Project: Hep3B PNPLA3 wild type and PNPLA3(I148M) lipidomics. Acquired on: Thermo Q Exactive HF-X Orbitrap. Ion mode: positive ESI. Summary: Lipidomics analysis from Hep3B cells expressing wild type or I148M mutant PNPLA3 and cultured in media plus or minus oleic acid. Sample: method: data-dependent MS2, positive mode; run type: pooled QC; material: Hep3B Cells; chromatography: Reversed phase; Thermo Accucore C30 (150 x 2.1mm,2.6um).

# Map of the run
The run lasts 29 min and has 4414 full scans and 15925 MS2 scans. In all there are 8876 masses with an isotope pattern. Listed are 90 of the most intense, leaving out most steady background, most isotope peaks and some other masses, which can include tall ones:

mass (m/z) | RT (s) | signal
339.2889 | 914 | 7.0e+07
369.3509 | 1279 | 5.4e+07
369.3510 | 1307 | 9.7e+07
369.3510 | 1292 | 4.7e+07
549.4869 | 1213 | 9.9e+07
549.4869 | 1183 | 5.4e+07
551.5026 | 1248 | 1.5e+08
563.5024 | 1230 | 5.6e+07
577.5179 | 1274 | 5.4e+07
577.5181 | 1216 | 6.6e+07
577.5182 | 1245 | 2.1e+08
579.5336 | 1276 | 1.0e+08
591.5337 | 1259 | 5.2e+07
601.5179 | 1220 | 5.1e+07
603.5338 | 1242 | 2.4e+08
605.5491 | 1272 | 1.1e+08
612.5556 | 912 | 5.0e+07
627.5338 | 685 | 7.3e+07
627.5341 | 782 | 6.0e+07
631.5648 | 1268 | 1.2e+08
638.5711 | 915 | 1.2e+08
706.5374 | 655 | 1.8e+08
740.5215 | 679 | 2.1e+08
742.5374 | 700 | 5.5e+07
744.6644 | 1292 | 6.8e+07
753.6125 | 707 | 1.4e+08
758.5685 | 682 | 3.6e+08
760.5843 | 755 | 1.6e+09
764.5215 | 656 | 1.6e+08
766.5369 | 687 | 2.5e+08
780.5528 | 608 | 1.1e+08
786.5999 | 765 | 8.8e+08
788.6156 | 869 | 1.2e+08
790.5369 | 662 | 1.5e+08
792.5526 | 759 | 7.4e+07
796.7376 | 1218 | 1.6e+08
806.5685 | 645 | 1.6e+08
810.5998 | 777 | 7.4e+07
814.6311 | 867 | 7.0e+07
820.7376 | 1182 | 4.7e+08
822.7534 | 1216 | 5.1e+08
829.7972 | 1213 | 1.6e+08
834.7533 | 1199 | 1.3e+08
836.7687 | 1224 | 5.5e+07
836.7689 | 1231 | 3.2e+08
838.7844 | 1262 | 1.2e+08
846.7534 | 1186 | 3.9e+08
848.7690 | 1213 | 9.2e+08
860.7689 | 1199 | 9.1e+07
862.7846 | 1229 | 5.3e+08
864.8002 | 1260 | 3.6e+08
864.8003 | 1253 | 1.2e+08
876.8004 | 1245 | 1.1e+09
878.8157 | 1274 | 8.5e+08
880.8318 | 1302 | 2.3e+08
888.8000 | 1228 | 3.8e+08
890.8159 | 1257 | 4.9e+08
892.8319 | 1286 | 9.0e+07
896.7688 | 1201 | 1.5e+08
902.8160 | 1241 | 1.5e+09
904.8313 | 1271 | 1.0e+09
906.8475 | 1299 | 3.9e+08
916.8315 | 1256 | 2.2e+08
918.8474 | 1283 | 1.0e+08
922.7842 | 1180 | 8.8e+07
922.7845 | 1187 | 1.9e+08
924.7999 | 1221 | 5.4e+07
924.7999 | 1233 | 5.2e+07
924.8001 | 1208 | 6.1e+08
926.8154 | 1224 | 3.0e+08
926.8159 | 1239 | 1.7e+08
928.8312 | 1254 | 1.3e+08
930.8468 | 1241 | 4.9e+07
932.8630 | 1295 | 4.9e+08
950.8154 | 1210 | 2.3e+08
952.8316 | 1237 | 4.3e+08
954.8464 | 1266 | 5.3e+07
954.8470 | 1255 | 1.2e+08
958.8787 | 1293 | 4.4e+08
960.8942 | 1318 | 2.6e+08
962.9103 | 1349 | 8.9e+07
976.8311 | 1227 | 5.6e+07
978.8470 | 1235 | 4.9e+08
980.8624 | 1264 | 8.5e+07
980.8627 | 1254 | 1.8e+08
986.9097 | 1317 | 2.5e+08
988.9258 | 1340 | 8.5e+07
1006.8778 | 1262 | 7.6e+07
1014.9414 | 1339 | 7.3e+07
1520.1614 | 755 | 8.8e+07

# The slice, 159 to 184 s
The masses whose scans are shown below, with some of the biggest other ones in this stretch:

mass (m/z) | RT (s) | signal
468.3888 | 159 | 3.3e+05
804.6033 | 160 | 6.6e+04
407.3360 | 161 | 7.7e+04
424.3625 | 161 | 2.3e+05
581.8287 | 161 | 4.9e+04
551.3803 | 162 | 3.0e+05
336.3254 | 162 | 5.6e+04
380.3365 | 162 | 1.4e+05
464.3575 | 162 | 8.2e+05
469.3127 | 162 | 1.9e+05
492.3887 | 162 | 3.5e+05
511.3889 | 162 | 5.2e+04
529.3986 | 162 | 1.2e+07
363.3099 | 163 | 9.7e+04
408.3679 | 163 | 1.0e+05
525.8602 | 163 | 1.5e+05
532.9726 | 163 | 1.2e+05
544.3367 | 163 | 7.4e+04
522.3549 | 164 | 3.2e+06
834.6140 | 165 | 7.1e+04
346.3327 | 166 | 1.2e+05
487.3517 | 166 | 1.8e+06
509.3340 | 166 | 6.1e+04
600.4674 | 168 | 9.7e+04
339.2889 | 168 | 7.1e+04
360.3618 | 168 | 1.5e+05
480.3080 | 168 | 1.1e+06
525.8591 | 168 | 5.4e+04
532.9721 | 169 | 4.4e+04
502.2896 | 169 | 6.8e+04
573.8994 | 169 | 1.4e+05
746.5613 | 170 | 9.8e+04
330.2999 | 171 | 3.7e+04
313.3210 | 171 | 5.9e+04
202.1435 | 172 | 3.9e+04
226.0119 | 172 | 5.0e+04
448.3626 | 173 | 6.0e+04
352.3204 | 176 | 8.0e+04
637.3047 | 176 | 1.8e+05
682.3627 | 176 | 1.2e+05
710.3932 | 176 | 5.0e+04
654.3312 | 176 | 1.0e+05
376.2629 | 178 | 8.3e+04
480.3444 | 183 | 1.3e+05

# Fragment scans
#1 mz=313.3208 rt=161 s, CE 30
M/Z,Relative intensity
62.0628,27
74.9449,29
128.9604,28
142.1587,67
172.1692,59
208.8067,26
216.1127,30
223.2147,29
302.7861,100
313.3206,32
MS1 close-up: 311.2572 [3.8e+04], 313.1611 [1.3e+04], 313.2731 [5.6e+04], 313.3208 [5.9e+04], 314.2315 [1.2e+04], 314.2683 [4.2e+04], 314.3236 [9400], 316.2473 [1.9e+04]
Best ion formula, uncertain: C19H41N2O+. This spectrum alone may not be enough to confirm it. The spectrum may be mixed.

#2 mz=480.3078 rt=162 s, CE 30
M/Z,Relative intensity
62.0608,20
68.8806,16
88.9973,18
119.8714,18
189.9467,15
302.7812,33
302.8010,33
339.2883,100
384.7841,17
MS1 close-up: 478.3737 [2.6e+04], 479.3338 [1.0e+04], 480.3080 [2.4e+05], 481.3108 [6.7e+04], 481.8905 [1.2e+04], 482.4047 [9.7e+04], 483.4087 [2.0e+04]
Fragments are those of a lysophosphatidylethanolamine. Mass fits LPE 18:1, C23H46NO7P, as [M+H]+.
Peak formulas, by exact mass: m/z 62.0608 C2H8NO+

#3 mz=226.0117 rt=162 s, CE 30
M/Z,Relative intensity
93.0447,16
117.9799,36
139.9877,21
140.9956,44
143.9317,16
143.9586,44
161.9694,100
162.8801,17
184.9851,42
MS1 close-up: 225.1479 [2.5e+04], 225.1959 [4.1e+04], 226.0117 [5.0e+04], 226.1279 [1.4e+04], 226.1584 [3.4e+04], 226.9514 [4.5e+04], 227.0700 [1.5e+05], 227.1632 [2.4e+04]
Likely inorganic or metal-containing ion. The spectrum may be mixed.

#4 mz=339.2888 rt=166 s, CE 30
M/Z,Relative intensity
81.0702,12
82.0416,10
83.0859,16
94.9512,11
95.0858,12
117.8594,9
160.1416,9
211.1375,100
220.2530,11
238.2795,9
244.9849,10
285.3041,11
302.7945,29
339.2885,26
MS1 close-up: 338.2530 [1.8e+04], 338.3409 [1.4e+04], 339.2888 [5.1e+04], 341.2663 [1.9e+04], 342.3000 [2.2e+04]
Best ion formula, uncertain: C21H39O3+. May be an in-source fragment. Some main peaks are unassigned, so the spectrum may be mixed.

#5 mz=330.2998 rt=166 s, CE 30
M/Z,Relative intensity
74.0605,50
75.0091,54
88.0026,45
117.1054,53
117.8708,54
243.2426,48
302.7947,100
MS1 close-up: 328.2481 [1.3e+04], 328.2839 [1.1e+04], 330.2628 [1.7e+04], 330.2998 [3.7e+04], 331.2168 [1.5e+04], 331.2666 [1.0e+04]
Best ion formula, uncertain: C19H40NO3+. Some main peaks are unassigned, so the spectrum may be mixed.

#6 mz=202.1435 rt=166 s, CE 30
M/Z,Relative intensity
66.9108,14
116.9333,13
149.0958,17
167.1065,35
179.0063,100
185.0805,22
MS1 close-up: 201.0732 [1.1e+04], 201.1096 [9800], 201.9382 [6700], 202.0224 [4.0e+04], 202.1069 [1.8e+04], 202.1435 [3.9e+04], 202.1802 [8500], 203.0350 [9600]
Best ion formula, uncertain: C10H20NO3+. This spectrum alone may not be enough to confirm it. Some main peaks are unassigned, so the spectrum may be mixed. The spectrum may be mixed.

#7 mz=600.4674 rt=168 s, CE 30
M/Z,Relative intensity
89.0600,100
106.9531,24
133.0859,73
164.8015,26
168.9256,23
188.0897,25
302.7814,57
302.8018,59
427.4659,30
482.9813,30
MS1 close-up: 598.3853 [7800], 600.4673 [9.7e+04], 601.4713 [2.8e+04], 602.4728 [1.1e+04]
Tentatively Polidocanol, CCCCCCCCCCCCOCCOCCOCCOCCOCCOCCOCCOCCOCCO or a related isomer (C30H62O10, [M+NH4]+). Some main peaks are unassigned, so the spectrum may be mixed.

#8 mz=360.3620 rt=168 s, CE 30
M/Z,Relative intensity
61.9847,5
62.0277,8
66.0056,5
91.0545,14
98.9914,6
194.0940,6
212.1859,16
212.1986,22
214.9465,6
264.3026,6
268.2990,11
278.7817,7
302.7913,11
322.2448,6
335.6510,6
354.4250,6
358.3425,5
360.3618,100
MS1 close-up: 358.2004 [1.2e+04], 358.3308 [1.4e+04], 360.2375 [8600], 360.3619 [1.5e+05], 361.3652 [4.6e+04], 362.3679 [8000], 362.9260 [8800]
Best ion formula, uncertain: C25H46N+.

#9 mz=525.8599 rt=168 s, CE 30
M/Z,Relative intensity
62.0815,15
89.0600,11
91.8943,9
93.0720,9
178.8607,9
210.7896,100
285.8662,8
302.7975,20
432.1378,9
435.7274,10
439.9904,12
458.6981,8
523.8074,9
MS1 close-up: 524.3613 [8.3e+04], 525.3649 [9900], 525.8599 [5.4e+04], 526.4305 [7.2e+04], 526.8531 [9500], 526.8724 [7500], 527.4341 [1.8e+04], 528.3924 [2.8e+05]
Likely inorganic or metal-containing ion.

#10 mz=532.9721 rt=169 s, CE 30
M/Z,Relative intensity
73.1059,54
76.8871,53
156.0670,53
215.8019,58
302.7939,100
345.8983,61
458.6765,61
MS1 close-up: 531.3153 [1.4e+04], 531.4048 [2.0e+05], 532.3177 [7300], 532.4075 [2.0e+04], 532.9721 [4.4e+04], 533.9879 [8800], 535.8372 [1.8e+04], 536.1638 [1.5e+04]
Likely inorganic or metal-containing ion.

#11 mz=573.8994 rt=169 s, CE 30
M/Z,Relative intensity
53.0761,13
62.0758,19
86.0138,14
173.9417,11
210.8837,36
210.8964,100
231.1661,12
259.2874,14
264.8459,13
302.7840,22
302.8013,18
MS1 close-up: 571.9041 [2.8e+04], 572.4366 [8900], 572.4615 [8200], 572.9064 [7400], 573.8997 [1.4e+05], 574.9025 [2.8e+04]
Likely inorganic or metal-containing ion.

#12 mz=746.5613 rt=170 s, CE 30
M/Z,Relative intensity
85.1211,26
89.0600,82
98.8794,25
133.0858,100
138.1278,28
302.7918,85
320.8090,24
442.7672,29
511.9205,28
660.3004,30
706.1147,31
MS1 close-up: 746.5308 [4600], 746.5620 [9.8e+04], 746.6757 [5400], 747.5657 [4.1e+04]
Best ion formula, uncertain: C37H80NO13+. Some main peaks are unassigned, so the spectrum may be mixed.

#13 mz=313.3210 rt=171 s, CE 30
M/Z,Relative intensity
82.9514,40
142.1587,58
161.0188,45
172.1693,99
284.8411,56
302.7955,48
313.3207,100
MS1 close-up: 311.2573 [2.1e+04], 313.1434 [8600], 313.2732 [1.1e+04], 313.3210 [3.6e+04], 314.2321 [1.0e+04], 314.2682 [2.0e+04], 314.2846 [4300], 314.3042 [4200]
Best ion formula, uncertain: C19H41N2O+. This spectrum alone may not be enough to confirm it.

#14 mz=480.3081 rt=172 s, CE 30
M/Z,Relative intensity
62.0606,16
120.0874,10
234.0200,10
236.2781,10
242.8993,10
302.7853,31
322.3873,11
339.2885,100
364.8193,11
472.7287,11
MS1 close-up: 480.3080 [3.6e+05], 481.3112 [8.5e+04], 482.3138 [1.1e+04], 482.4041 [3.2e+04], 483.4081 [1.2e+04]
Lipid: LPE 18:1 (C23H46NO7P, [M+H]+). Double-bond position and branching are not determined.
Peak formulas, by exact mass: m/z 62.0606 C2H8NO+

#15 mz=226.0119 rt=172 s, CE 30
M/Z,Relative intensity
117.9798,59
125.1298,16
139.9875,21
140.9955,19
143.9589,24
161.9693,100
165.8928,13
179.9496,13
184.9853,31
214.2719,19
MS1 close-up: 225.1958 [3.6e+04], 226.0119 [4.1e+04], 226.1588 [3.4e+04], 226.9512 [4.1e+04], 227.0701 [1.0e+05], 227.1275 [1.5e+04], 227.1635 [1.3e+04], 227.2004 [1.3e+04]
Likely inorganic or metal-containing ion. The spectrum may be mixed.

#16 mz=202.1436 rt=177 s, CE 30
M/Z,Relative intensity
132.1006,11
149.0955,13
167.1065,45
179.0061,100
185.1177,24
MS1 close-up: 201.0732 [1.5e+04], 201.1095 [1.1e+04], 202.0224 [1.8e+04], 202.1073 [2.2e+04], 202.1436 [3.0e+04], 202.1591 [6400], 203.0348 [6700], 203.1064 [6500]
Best ion formula, uncertain: C10H20NO3+. This spectrum alone may not be enough to confirm it. The spectrum may be mixed.

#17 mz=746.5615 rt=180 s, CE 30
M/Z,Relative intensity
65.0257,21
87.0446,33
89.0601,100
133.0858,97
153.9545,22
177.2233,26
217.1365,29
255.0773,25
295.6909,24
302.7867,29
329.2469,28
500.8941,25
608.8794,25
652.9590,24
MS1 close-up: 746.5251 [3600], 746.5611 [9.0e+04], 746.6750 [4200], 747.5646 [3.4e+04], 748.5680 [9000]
Unassigned.

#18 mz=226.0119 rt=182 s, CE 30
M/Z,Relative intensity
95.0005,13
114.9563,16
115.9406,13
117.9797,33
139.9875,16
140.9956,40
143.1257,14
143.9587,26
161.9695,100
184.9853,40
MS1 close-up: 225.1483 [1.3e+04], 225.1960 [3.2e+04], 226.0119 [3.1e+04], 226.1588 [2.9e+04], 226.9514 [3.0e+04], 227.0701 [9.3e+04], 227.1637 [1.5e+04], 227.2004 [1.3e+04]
Likely inorganic or metal-containing ion. The spectrum may be mixed.

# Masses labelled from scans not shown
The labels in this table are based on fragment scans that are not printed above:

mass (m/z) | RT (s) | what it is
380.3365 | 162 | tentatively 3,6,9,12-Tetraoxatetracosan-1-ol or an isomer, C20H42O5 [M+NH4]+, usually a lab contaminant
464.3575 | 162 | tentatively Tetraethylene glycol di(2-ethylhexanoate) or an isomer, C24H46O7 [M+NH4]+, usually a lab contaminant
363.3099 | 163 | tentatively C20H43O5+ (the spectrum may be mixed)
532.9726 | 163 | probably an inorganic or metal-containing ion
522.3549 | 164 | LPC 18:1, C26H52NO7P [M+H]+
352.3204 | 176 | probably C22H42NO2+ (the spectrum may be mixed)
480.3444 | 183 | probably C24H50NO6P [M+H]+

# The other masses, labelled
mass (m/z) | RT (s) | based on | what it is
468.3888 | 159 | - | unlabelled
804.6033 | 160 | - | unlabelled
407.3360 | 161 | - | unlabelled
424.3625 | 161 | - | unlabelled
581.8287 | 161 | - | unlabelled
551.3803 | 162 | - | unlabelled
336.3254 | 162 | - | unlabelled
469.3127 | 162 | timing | probably [M+Na]+ of the molecule that gives 464.3575 (tentatively Tetraethylene glycol di(2-ethylhexanoate) or an isomer), usually a lab contaminant
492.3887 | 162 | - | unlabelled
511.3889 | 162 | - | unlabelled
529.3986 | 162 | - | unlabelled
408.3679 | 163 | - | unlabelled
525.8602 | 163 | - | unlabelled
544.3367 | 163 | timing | probably [M+Na]+ of the molecule that gives 522.3549 (LPC 18:1)
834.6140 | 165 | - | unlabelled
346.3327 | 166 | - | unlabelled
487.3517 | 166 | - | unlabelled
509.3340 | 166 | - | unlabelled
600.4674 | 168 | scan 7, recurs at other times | tentatively Polidocanol or an isomer, C30H62O10 [M+NH4]+ (the spectrum may be mixed), usually a lab contaminant (perhaps background, or a peak's tail)
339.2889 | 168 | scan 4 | tentatively C21H39O3+ (the spectrum may be mixed)
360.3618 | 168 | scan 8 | tentatively C25H46N+
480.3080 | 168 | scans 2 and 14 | LPE 18:1, C23H46NO7P [M+H]+
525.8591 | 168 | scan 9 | probably an inorganic or metal-containing ion
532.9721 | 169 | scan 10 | probably an inorganic or metal-containing ion
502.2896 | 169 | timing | probably [M+Na]+ of the molecule that gives 480.3080 (LPE 18:1)
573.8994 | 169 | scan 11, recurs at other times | probably an inorganic or metal-containing ion (perhaps background, or a peak's tail)
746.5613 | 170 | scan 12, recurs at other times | tentatively C37H80NO13+ (the spectrum may be mixed) (perhaps background, or a peak's tail)
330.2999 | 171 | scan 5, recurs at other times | tentatively C19H40NO3+ (the spectrum may be mixed) (perhaps background, or a peak's tail)
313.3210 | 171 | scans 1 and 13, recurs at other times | tentatively C19H41N2O+ (the spectrum may be mixed) (perhaps background, or a peak's tail)
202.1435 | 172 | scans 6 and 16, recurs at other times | tentatively C10H20NO3+ (the spectrum may be mixed) (perhaps background, or a peak's tail)
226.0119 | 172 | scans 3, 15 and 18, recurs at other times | probably an inorganic or metal-containing ion (perhaps background, or a peak's tail)
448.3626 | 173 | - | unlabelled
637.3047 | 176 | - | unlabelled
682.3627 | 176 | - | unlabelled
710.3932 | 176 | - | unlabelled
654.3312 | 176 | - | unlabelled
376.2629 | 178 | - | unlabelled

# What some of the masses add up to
- At 162 s, 2 masses probably come from one molecule, tentatively Tetraethylene glycol di(2-ethylhexanoate) or an isomer (C24H46O7), usually a lab contaminant: 464.3575 [M+NH4]+ and 469.3127 [M+Na]+.
- At 164 s, 2 masses probably come from one molecule, LPC 18:1 (C26H52NO7P): 522.3549 [M+H]+ and 544.3367 [M+Na]+.
- At 168 s, 2 masses probably come from one molecule, LPE 18:1 (C23H46NO7P): 480.3080 [M+H]+ and 502.2896 [M+Na]+.